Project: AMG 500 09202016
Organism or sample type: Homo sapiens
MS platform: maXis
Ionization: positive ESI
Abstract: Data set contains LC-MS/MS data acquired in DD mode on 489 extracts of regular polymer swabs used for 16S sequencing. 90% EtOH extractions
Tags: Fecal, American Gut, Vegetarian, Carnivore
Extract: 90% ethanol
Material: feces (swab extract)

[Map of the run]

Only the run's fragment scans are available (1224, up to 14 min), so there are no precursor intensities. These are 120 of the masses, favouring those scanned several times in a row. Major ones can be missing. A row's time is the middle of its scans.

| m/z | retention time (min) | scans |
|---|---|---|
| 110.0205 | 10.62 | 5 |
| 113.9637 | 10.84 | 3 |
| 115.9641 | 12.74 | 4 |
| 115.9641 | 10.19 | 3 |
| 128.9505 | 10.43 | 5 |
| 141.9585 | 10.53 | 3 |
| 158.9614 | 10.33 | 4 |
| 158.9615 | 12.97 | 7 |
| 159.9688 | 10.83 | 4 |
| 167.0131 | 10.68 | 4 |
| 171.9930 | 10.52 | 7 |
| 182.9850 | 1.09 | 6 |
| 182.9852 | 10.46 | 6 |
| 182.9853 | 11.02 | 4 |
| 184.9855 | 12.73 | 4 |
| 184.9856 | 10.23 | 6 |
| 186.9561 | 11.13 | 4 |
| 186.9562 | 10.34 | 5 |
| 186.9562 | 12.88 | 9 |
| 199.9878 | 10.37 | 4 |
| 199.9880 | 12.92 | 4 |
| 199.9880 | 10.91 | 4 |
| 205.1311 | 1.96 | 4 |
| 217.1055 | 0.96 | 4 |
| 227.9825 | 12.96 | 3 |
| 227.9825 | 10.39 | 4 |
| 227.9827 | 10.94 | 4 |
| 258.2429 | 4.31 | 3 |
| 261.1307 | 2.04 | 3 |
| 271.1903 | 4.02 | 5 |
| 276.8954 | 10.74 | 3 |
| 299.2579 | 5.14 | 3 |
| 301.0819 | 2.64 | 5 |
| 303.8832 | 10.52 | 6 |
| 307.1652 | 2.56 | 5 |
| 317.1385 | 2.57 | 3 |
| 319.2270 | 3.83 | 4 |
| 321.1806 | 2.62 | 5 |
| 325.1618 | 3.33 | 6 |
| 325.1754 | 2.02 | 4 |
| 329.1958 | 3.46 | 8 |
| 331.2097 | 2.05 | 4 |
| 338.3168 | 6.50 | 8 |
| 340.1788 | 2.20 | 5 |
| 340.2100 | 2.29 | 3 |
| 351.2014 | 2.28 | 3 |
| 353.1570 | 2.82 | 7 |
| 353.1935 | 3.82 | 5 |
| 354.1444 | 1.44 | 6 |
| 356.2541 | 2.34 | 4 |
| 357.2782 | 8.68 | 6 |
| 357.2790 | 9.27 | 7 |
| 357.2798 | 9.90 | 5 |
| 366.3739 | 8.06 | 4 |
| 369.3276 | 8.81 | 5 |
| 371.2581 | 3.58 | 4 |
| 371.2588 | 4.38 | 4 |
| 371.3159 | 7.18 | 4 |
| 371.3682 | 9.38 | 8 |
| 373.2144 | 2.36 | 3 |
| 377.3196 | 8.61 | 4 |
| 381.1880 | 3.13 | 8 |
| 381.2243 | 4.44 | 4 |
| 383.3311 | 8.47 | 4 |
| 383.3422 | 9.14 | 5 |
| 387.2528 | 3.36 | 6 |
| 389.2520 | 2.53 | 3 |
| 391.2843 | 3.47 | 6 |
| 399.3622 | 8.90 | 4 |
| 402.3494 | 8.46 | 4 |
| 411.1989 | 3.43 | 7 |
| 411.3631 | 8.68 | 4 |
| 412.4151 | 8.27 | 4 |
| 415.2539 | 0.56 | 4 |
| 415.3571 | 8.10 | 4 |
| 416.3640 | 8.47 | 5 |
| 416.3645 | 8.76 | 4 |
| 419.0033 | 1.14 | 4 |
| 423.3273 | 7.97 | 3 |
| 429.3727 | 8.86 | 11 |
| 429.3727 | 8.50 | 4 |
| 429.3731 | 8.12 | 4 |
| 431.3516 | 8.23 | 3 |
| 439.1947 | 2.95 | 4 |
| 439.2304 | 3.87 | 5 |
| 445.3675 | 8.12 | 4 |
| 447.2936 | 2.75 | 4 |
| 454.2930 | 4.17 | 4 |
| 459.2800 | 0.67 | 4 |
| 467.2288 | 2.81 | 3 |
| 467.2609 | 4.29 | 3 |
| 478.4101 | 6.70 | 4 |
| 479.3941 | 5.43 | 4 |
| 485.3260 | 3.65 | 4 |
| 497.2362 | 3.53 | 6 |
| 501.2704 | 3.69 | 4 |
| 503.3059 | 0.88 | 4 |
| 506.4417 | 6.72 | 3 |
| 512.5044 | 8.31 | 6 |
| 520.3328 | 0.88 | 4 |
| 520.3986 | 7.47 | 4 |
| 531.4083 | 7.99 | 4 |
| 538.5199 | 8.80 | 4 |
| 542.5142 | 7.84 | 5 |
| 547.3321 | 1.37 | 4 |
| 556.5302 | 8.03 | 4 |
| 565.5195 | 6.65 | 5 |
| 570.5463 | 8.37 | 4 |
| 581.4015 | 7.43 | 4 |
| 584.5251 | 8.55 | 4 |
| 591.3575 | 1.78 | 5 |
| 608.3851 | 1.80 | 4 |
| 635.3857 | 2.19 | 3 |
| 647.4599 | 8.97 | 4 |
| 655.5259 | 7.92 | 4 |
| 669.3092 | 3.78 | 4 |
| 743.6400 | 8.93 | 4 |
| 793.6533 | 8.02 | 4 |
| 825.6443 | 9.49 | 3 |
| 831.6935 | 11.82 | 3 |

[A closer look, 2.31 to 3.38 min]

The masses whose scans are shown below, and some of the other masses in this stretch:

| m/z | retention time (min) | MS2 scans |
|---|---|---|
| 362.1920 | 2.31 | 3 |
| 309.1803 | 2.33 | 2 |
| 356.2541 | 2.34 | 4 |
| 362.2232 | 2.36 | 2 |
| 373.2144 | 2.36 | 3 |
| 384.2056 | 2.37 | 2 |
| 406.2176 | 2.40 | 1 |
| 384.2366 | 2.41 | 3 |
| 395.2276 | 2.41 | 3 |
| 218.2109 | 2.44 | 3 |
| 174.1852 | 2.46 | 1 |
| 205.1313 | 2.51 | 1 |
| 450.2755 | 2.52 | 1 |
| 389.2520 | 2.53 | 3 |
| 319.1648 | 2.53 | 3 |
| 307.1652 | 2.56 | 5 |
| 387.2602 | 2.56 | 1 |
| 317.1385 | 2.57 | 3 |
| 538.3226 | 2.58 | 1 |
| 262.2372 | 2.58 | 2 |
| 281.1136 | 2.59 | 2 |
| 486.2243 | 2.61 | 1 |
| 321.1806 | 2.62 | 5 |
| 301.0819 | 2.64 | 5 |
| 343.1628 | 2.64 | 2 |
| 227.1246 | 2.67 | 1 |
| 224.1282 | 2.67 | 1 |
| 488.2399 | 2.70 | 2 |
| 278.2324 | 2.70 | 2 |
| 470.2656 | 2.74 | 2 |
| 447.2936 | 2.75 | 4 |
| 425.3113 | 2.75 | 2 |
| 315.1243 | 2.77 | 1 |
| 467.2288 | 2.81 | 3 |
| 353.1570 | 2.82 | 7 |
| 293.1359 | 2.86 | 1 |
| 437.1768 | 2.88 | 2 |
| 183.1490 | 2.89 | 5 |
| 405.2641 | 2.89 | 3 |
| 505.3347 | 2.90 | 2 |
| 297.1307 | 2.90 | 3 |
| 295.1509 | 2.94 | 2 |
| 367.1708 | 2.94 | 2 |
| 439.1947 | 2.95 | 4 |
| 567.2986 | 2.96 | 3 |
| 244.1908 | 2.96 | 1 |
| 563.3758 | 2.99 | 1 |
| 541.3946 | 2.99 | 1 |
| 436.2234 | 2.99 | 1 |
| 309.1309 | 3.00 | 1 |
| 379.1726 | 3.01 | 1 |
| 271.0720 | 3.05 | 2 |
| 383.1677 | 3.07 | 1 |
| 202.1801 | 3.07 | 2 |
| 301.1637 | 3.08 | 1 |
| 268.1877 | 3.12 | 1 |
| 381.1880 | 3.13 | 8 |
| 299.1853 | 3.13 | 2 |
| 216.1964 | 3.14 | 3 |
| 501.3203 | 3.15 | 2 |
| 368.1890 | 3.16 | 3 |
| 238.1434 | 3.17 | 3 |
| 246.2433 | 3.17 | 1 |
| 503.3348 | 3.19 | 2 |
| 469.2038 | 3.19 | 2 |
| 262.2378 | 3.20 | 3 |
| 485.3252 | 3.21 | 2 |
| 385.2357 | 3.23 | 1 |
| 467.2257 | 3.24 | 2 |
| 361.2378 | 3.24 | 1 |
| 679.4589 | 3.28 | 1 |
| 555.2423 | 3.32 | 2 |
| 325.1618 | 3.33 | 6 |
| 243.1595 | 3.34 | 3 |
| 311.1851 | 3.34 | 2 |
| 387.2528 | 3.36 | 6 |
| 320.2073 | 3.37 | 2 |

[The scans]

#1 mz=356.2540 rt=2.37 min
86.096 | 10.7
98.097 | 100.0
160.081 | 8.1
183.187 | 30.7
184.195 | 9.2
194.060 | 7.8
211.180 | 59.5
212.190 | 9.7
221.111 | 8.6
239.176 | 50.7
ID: Best ion formula, uncertain: C18H34N3O4+. Confidence 0.85.
Peaks:
- m/z 86.096 C5H12N+
- m/z 98.097 C6H12N+
- m/z 211.180 C12H23N2O+ loss of C6H11NO3
- m/z 239.176 C13H23N2O2+ loss of C5H11NO2

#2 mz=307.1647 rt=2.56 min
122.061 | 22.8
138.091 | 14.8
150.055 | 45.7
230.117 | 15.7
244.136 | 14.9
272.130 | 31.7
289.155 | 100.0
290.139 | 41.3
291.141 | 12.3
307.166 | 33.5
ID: C16H23N2O4+; most likely C16H22N2O4 as [M+H]+. No structure assigned. Confidence 0.75.
Peaks:
- m/z 122.061 C7H8NO+ loss of C9H15NO3
- m/z 138.091 C8H12NO+ loss of C8H11NO3
- m/z 150.055 C8H8NO2+ loss of C8H15NO2
- m/z 230.117 C14H16NO2+ loss of C2H7NO2
- m/z 289.155 C16H21N2O3+ loss of H2O
- m/z 290.139 C16H20NO4+ loss of NH3
- m/z 307.166 C16H23N2O4+ precursor

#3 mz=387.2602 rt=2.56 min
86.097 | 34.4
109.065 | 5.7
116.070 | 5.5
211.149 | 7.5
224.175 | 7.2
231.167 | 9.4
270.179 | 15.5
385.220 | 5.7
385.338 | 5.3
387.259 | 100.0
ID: Small ions: 116.070 C5H10NO2+, 109.065 C7H9O+, 86.097 C5H12N+. Often a marker: 86.097 (leucine or isoleucine immonium); isomers are possible.

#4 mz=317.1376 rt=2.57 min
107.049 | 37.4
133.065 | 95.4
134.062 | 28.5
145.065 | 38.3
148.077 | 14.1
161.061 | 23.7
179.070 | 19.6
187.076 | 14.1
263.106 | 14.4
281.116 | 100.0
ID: C18H21O5+; most likely C18H20O5 as [M+H]+. No structure assigned. Confidence 0.79.
Peaks:
- m/z 107.049 C7H7O+
- m/z 133.065 C9H9O+ loss of C9H12O4
- m/z 145.065 C10H9O+ loss of C8H12O4
- m/z 161.061 C10H9O2+ loss of C8H12O3
- m/z 179.070 C10H11O3+ loss of C8H10O2
- m/z 187.076 C12H11O2+ loss of C6H10O3
- m/z 263.106 C18H15O2+ loss of 3 H2O
- m/z 281.116 C18H17O3+ loss of 2 H2O

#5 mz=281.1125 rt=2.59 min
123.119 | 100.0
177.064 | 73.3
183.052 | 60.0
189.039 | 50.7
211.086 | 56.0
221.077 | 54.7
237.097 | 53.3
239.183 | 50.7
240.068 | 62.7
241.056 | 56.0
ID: Unassigned.

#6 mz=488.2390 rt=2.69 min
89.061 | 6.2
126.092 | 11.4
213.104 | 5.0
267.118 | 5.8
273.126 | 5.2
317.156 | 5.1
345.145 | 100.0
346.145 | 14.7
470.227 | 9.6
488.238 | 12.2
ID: Composition C25H34N3O7+; not identified further. Confidence 0.96.
Peaks:
- m/z 126.092 C7H12NO+
- m/z 345.145 C18H21N2O5+ loss of C7H13NO2
- m/z 346.145 C22H20NO3+
- m/z 470.227 C25H32N3O6+ loss of H2O
- m/z 488.238 C25H34N3O7+ precursor

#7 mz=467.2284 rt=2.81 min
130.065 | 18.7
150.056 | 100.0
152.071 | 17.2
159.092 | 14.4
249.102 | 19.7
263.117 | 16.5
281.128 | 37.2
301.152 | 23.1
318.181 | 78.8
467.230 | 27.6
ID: Best ion formula, uncertain: C25H31N4O5+. Confidence 0.62.
Peaks:
- m/z 130.065 C9H8N+
- m/z 150.056 C8H8NO2+
- m/z 152.071 C8H10NO2+
- m/z 159.092 C10H11N2+
- m/z 249.102 C16H13N2O+
- m/z 263.117 C17H15N2O+
- m/z 281.128 C17H17N2O2+ loss of C8H14N2O3
- m/z 318.181 C17H24N3O3+ loss of C8H7NO2
- m/z 467.230 C25H31N4O5+ precursor

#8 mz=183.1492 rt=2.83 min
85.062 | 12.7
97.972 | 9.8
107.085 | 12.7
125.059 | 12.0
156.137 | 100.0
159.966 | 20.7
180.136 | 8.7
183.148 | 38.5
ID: Composition C10H19N2O+; not identified further. A better scan would help confirm this.

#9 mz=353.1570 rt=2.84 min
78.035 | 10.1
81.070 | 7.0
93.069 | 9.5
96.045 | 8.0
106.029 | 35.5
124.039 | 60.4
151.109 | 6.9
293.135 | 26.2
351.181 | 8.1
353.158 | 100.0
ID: Best ion formula, uncertain: C16H26NaO7+. A better scan would help confirm this.

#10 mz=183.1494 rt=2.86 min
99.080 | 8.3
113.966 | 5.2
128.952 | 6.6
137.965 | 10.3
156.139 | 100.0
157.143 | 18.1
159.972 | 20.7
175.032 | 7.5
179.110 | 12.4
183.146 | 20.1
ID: C10H19N2O+; most likely C10H18N2O as [M+H]+. No structure assigned. A better scan would help confirm this. Confidence 0.91.
Peaks:
- m/z 99.080 C6H11O+ loss of C4H8N2
- m/z 156.139 C9H18NO+ loss of HCN

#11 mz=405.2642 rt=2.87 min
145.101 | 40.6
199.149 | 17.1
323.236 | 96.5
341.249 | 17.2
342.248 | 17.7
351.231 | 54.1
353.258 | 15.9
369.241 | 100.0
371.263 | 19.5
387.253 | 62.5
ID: C24H37O5+; most likely C24H36O5 as [M+H]+. No structure assigned. Confidence 0.74.
Ranked candidates for C24H36O5 [M+H]+:
- 2beta,3beta-Dihydroxy-6-oxo-5alpha-chol-7-en-24-oic acid, CC(CCC(=O)O)C1CCC2C3=CC(=O)C4CC(O)C(O)CC4(C)C3CCC21C, p=0.05
- 7beta-hydroxy-3,12-dioxo-5beta-cholan-24-oate, CC(CCC(=O)O)C1CCC2C3C(O)CC4CC(=O)CCC4(C)C3CC(=O)C12C, p=0.05
- 3alpha-Hydroxy-1,7-dioxo-5beta-cholan-24-oic Acid, CC(CCC(=O)O)C1CCC2C3C(=O)CC4CC(O)CC(=O)C4(C)C3CCC12C, p=0.03
- none of these, p=0.87
Peaks:
- m/z 145.101 C11H13+
- m/z 199.149 C15H19+
- m/z 323.236 C23H31O+
- m/z 351.231 C24H31O2+ loss of 3 H2O
- m/z 369.241 C24H33O3+ loss of 2 H2O
- m/z 387.253 C24H35O4+ loss of H2O

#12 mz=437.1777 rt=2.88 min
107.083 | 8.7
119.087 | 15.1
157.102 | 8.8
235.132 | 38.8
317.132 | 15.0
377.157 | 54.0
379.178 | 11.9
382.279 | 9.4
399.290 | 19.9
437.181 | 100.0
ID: Losses from the precursor: C2H4O2 to 377.157.

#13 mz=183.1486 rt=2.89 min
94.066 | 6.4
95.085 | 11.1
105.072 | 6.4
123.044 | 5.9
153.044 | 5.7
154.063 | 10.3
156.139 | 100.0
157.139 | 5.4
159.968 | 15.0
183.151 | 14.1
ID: C10H19N2O+; most likely C10H18N2O as [M+H]+. No structure assigned. A better scan would help confirm this. Confidence 0.91.
Peaks:
- m/z 95.085 C7H11+ loss of C3H8N2O
- m/z 156.139 C9H18NO+ loss of HCN
- m/z 183.151 C10H19N2O+ precursor

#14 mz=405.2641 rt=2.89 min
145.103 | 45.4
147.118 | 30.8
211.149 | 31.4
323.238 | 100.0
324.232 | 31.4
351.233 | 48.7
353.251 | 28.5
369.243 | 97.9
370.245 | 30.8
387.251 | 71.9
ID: Composition C24H37O5+; not identified further.

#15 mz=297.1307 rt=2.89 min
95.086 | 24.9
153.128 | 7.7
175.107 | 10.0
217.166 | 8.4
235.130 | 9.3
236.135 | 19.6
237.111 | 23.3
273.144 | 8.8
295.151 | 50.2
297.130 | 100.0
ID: Best ion formula, uncertain: C13H22NaO6+.

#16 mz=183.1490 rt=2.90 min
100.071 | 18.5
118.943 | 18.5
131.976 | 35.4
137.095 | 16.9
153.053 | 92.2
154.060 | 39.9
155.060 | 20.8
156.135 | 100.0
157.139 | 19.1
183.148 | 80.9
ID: Composition C10H19N2O+; not identified further. A better scan would help confirm this.

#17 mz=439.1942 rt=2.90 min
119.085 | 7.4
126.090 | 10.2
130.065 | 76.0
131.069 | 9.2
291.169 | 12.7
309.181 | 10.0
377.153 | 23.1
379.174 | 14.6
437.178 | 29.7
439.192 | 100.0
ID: Best ion formula, uncertain: C20H32NaO9+. A better scan would help confirm this.

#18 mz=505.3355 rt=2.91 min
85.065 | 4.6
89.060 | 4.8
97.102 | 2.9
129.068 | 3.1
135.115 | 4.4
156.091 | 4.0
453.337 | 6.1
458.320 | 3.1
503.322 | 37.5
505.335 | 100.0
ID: Best ion formula, uncertain: C24H50NaO9+. Another ion of the same compound would help confirm this.

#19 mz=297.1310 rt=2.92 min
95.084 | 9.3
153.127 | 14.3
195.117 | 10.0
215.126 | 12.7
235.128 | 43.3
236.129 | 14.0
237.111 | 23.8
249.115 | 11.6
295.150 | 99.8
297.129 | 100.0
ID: Composition C13H22NaO6+; not identified further. A better scan would help confirm this. Some main peaks are unassigned, so the spectrum may be mixed.

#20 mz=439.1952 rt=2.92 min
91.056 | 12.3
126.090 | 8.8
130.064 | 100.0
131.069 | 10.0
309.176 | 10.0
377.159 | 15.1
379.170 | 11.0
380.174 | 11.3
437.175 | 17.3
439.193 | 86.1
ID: Best ion formula, uncertain: C20H32NaO9+. A better scan would help confirm this.

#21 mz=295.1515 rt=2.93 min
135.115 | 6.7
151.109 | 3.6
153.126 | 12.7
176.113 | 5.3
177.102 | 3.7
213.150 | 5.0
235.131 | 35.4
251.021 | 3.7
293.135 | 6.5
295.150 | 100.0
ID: Composition C14H24NaO5+; not identified further. Confidence 0.91.
Ranked candidates for C14H24O5 [M+Na]+:
- CC(=O)OC1CC(C(C)(C)O)C(OC(C)=O)CC1C, p=0.10
- none of these, p=0.90
Peaks:
- m/z 151.109 C8H16NaO+ loss of C6H8O4
- m/z 153.126 C8H18NaO+ loss of C6H6O4
- m/z 235.131 C12H20NaO3+ loss of C2H4O2
- m/z 295.150 C14H24NaO5+ precursor

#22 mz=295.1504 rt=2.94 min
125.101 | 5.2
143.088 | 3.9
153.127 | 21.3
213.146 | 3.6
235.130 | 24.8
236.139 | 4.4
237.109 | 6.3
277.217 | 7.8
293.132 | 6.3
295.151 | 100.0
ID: Best ion formula, uncertain: C14H24NaO5+. A better scan would help confirm this. Confidence 0.87.
Peaks:
- m/z 153.127 C10H17O+ loss of C4H7NaO4
- m/z 213.146 C10H22NaO3+ loss of C4H2O2
- m/z 235.130 C12H20NaO3+ loss of C2H4O2
- m/z 237.109 C11H18NaO4+ loss of C3H6O
- m/z 295.151 C14H24NaO5+ precursor

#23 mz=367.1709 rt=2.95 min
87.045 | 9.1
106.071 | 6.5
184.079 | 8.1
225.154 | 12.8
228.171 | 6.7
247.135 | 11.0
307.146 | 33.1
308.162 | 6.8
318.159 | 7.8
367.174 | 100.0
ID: Best ion formula, uncertain: C17H28NaO7+. A better scan would help confirm this.

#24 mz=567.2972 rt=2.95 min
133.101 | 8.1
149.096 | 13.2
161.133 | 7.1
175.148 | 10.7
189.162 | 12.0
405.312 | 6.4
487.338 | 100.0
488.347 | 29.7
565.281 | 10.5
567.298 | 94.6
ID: Best ion formula, uncertain: C28H48NaO8S+. Confidence 0.59.
Peaks:
- m/z 133.101 C10H13+
- m/z 149.096 C10H13O+
- m/z 161.133 C12H17+
- m/z 175.148 C13H19+
- m/z 487.338 C28H48NaO5+ loss of SO3
- m/z 567.298 C28H48NaO8S+ precursor

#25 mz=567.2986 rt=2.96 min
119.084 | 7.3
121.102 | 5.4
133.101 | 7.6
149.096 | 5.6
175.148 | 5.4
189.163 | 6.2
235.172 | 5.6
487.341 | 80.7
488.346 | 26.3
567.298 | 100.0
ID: Best ion formula, uncertain: C30H47O8S+. Confidence 0.82.
Ranked candidates for C30H46O8S [M+H]+:
- CC1(C(=O)O)CC(O)C2(C)CCC3(C)C(=CC(=O)C4C5(C)CCC(OS(=O)(=O)O)C(C)(C)C5CCC43C)C2C1, p=0.14
- CC1(C(=O)O)CCC2(C)C(O)CC3(C)C(=CC(=O)C4C5(C)CCC(OS(=O)(=O)O)C(C)(C)C5CCC43C)C2C1, p=0.11
- none of these, p=0.75
Peaks:
- m/z 121.102 C9H13+
- m/z 133.101 C10H13+
- m/z 149.096 C10H13O+
- m/z 175.148 C13H19+
- m/z 235.172 C12H27O2S+
- m/z 487.341 C30H47O5+ loss of SO3
- m/z 567.298 C30H47O8S+ precursor

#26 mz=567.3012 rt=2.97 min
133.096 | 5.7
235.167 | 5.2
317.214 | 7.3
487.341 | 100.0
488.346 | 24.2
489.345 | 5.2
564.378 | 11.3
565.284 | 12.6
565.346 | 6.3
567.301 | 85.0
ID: Best ion formula, uncertain: C30H47O8S+. A better scan would help confirm this. Confidence 0.80.
Ranked candidates for C30H46O8S [M+H]+:
- CC1(C(=O)O)CC(O)C2(C)CCC3(C)C(=CC(=O)C4C5(C)CCC(OS(=O)(=O)O)C(C)(C)C5CCC43C)C2C1, p=0.10
- CC1(C(=O)O)CCC2(C)C(O)CC3(C)C(=CC(=O)C4C5(C)CCC(OS(=O)(=O)O)C(C)(C)C5CCC43C)C2C1, p=0.08
- none of these, p=0.82
Peaks:
- m/z 317.214 C17H33O3S+
- m/z 487.341 C30H47O5+ loss of SO3
- m/z 567.301 C30H47O8S+ precursor

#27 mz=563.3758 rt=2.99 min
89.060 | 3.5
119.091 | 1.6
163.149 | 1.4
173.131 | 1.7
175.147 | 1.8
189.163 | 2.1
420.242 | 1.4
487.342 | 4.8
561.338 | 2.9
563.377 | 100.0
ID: Composition C27H56NaO10+; not identified further. Another ion of the same compound would help confirm this.

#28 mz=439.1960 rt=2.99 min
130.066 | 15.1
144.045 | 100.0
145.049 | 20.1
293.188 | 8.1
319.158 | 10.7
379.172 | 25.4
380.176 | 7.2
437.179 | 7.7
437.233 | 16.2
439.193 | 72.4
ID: Best ion formula, uncertain: C20H32NaO9+. A better scan would help confirm this. Some main peaks are unassigned, so the spectrum may be mixed.

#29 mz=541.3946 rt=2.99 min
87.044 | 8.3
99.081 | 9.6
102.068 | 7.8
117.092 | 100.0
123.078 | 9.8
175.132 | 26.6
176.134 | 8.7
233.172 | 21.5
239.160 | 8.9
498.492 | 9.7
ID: Likely PPG (9), CC(O)COC(C)COC(C)COC(C)COC(C)COC(C)COC(C)COC(C)COC(C)CO (C27H56O10, [M+H]+). Confidence 0.83.
Ranked candidates for C27H56O10 [M+H]+:
- PPG (9), CC(O)COC(C)COC(C)COC(C)COC(C)COC(C)COC(C)COC(C)COC(C)CO, p=0.83
- none of these, p=0.17
Peaks:
- m/z 87.044 C4H7O2+
- m/z 99.081 C6H11O+
- m/z 117.092 C6H13O2+
- m/z 175.132 C9H19O3+

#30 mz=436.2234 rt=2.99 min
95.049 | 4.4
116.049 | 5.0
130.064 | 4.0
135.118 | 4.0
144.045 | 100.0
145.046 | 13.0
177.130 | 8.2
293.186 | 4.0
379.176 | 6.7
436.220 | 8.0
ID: C25H30N3O4+; most likely C25H29N3O4 as [M+H]+. No structure assigned. Confidence 0.78.
Peaks:
- m/z 95.049 C6H7O+
- m/z 116.049 C8H6N+
- m/z 144.045 C9H6NO+
- m/z 293.186 C16H25N2O3+ loss of C9H5NO
- m/z 436.220 C25H30N3O4+ precursor

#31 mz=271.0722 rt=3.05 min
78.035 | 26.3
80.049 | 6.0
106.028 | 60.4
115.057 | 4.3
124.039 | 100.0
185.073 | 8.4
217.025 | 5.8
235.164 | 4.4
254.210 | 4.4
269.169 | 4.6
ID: Small ions: 124.039 C6H6NO2+, 80.049 C5H6N+.

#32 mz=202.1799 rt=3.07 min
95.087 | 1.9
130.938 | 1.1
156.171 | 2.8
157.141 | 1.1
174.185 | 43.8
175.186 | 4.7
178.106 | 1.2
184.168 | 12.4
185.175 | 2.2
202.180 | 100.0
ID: C11H24NO2+; most likely C11H23NO2 as [M+H]+. No structure assigned. A better scan would help confirm this. Confidence 0.82.
Peaks:
- m/z 174.185 C10H24NO+ loss of CO
- m/z 202.180 C11H24NO2+ precursor

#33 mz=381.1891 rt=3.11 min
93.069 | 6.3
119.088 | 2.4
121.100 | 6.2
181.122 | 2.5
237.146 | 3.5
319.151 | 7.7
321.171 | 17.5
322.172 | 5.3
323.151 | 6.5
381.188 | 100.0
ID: Composition C18H30NaO7+; not identified further. A better scan would help confirm this.

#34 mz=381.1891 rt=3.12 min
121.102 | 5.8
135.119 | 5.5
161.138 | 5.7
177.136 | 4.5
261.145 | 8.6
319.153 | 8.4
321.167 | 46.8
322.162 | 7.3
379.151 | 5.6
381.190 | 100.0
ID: C18H30NaO7+; most likely C18H30O7 as [M+Na]+. No structure assigned. A better scan would help confirm this. Confidence 0.92.
Ranked candidates for C18H30O7 [M+Na]+:
- 2-[6-(2,4-diacetyloxybutyl)-3-methyloxan-2-yl]ethyl acetate, CC(=O)OCCC(CC1CCC(C)C(CCOC(C)=O)O1)OC(C)=O, p=0.14
- none of these, p=0.86
Peaks:
- m/z 261.145 C14H22NaO3+ loss of C4H8O4
- m/z 321.167 C16H26NaO5+ loss of C2H4O2
- m/z 381.190 C18H30NaO7+ precursor

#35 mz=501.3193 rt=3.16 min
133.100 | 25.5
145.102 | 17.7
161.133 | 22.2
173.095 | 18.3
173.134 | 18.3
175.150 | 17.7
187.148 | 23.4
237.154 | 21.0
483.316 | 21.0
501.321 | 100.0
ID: Best ion formula, uncertain: C30H45O6+. A better scan would help confirm this.

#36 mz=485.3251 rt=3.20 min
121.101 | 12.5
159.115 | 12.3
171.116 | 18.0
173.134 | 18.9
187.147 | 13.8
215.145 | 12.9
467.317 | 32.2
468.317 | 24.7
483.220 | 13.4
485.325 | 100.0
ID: Composition C30H45O5+; not identified further.

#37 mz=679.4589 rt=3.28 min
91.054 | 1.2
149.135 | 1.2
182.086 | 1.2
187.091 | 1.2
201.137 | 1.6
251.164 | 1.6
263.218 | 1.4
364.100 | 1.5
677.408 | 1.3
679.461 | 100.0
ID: Best ion formula, uncertain: C30H67N2O14+. Another ion of the same compound would help confirm this.

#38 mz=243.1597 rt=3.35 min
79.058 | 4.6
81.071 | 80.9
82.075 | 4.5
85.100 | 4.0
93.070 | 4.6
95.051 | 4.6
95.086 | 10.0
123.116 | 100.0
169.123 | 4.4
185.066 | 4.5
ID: C13H23O4+; most likely C13H22O4 as [M+H]+. No structure assigned. Confidence 0.92.
Peaks:
- m/z 81.071 C6H9+ loss of C7H14O4
- m/z 93.070 C7H9+ loss of C6H14O4
- m/z 95.086 C7H11+ loss of C6H12O4
- m/z 123.116 C9H15+ loss of C4H8O4

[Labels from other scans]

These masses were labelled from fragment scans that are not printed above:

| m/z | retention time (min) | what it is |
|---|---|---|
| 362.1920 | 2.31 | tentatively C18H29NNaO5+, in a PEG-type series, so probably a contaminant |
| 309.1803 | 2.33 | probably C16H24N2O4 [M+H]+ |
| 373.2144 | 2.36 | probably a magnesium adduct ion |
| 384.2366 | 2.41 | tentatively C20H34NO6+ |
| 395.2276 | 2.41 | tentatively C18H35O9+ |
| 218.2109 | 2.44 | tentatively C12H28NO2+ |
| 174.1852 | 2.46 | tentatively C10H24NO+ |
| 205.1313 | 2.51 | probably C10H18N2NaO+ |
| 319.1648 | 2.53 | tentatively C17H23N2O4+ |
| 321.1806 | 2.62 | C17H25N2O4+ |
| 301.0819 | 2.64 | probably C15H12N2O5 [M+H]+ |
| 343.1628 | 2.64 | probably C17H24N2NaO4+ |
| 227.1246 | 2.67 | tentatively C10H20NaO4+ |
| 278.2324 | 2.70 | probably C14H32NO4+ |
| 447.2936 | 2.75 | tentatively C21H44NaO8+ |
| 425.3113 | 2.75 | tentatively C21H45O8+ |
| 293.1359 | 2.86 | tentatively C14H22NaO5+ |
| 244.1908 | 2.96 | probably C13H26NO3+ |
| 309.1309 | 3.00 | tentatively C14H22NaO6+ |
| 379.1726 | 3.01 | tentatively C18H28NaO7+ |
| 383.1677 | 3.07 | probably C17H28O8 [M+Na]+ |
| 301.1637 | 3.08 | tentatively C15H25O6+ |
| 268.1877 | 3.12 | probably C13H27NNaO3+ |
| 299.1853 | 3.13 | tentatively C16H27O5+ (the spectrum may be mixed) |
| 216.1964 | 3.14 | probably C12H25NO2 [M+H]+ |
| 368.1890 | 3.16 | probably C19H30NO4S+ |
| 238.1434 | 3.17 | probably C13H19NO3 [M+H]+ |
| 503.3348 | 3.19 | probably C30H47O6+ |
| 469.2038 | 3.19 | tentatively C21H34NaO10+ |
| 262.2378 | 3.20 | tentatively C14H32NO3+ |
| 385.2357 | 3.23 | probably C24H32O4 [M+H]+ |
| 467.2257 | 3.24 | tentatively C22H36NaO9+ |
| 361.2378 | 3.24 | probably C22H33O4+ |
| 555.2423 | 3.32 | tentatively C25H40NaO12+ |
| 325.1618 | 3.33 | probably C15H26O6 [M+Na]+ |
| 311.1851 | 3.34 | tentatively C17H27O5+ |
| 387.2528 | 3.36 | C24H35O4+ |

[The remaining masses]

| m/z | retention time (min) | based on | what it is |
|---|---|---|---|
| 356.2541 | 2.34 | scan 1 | tentatively C18H34N3O4+ |
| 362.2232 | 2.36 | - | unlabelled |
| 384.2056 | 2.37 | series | likely a PEG-type polymer or detergent, in a series with steps of C2H4O |
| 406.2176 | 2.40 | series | likely a PEG-type polymer or detergent, in a series with steps of C2H4O |
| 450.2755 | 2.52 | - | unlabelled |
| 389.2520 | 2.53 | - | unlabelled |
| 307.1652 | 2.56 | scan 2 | probably C16H22N2O4 [M+H]+ |
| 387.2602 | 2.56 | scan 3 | unlabelled |
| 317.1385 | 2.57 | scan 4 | probably C18H20O5 [M+H]+ |
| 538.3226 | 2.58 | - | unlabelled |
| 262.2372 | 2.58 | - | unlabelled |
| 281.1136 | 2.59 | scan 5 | unlabelled |
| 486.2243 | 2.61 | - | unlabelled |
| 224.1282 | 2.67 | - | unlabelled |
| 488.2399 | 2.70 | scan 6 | C25H34N3O7+ |
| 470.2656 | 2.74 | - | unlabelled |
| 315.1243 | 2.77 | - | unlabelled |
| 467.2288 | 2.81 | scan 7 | tentatively C25H31N4O5+ |
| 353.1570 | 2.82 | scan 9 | tentatively C16H26NaO7+ |
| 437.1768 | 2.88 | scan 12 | unlabelled |
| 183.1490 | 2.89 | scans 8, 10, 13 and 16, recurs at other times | probably C10H18N2O [M+H]+ (perhaps background, or a peak's tail) |
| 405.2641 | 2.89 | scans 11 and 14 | probably C24H36O5 [M+H]+ |
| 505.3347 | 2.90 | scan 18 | tentatively C24H50NaO9+ |
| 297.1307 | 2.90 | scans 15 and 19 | tentatively C13H22NaO6+ |
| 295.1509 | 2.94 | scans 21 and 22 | C14H24NaO5+ |
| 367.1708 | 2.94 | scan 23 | tentatively C17H28NaO7+ |
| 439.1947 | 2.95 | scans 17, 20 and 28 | tentatively C20H32NaO9+ |
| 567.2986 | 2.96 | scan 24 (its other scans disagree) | tentatively C28H48NaO8S+ |
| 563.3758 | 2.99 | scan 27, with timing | probably [M+Na]+ of the molecule that gives 541.3946 (likely PPG (9)), usually a lab contaminant |
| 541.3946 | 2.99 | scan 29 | likely PPG (9), C27H56O10 [M+H]+, usually a lab contaminant |
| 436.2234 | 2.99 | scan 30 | probably C25H29N3O4 [M+H]+ |
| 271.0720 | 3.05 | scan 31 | unlabelled |
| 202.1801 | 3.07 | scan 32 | probably C11H23NO2 [M+H]+ |
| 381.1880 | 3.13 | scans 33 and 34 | probably C18H30O7 [M+Na]+ |
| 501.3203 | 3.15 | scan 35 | tentatively C30H45O6+ |
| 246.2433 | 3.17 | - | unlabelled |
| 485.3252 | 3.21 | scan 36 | probably C30H45O5+ |
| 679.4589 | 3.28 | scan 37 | tentatively C30H67N2O14+ |
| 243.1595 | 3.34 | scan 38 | probably C13H22O4 [M+H]+ |
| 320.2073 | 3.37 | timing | probably [M+NH4]+ of the molecule that gives 325.1618 (C15H26O6) |

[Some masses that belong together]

- At 2.99 min, 2 masses probably come from one molecule, likely PPG (9) (C27H56O10), usually a lab contaminant: 541.3946 [M+H]+ and 563.3758 [M+Na]+.
- At 3.33 min, 2 masses probably come from one molecule, C15H26O6: 325.1618 [M+Na]+ and 320.2073 [M+NH4]+.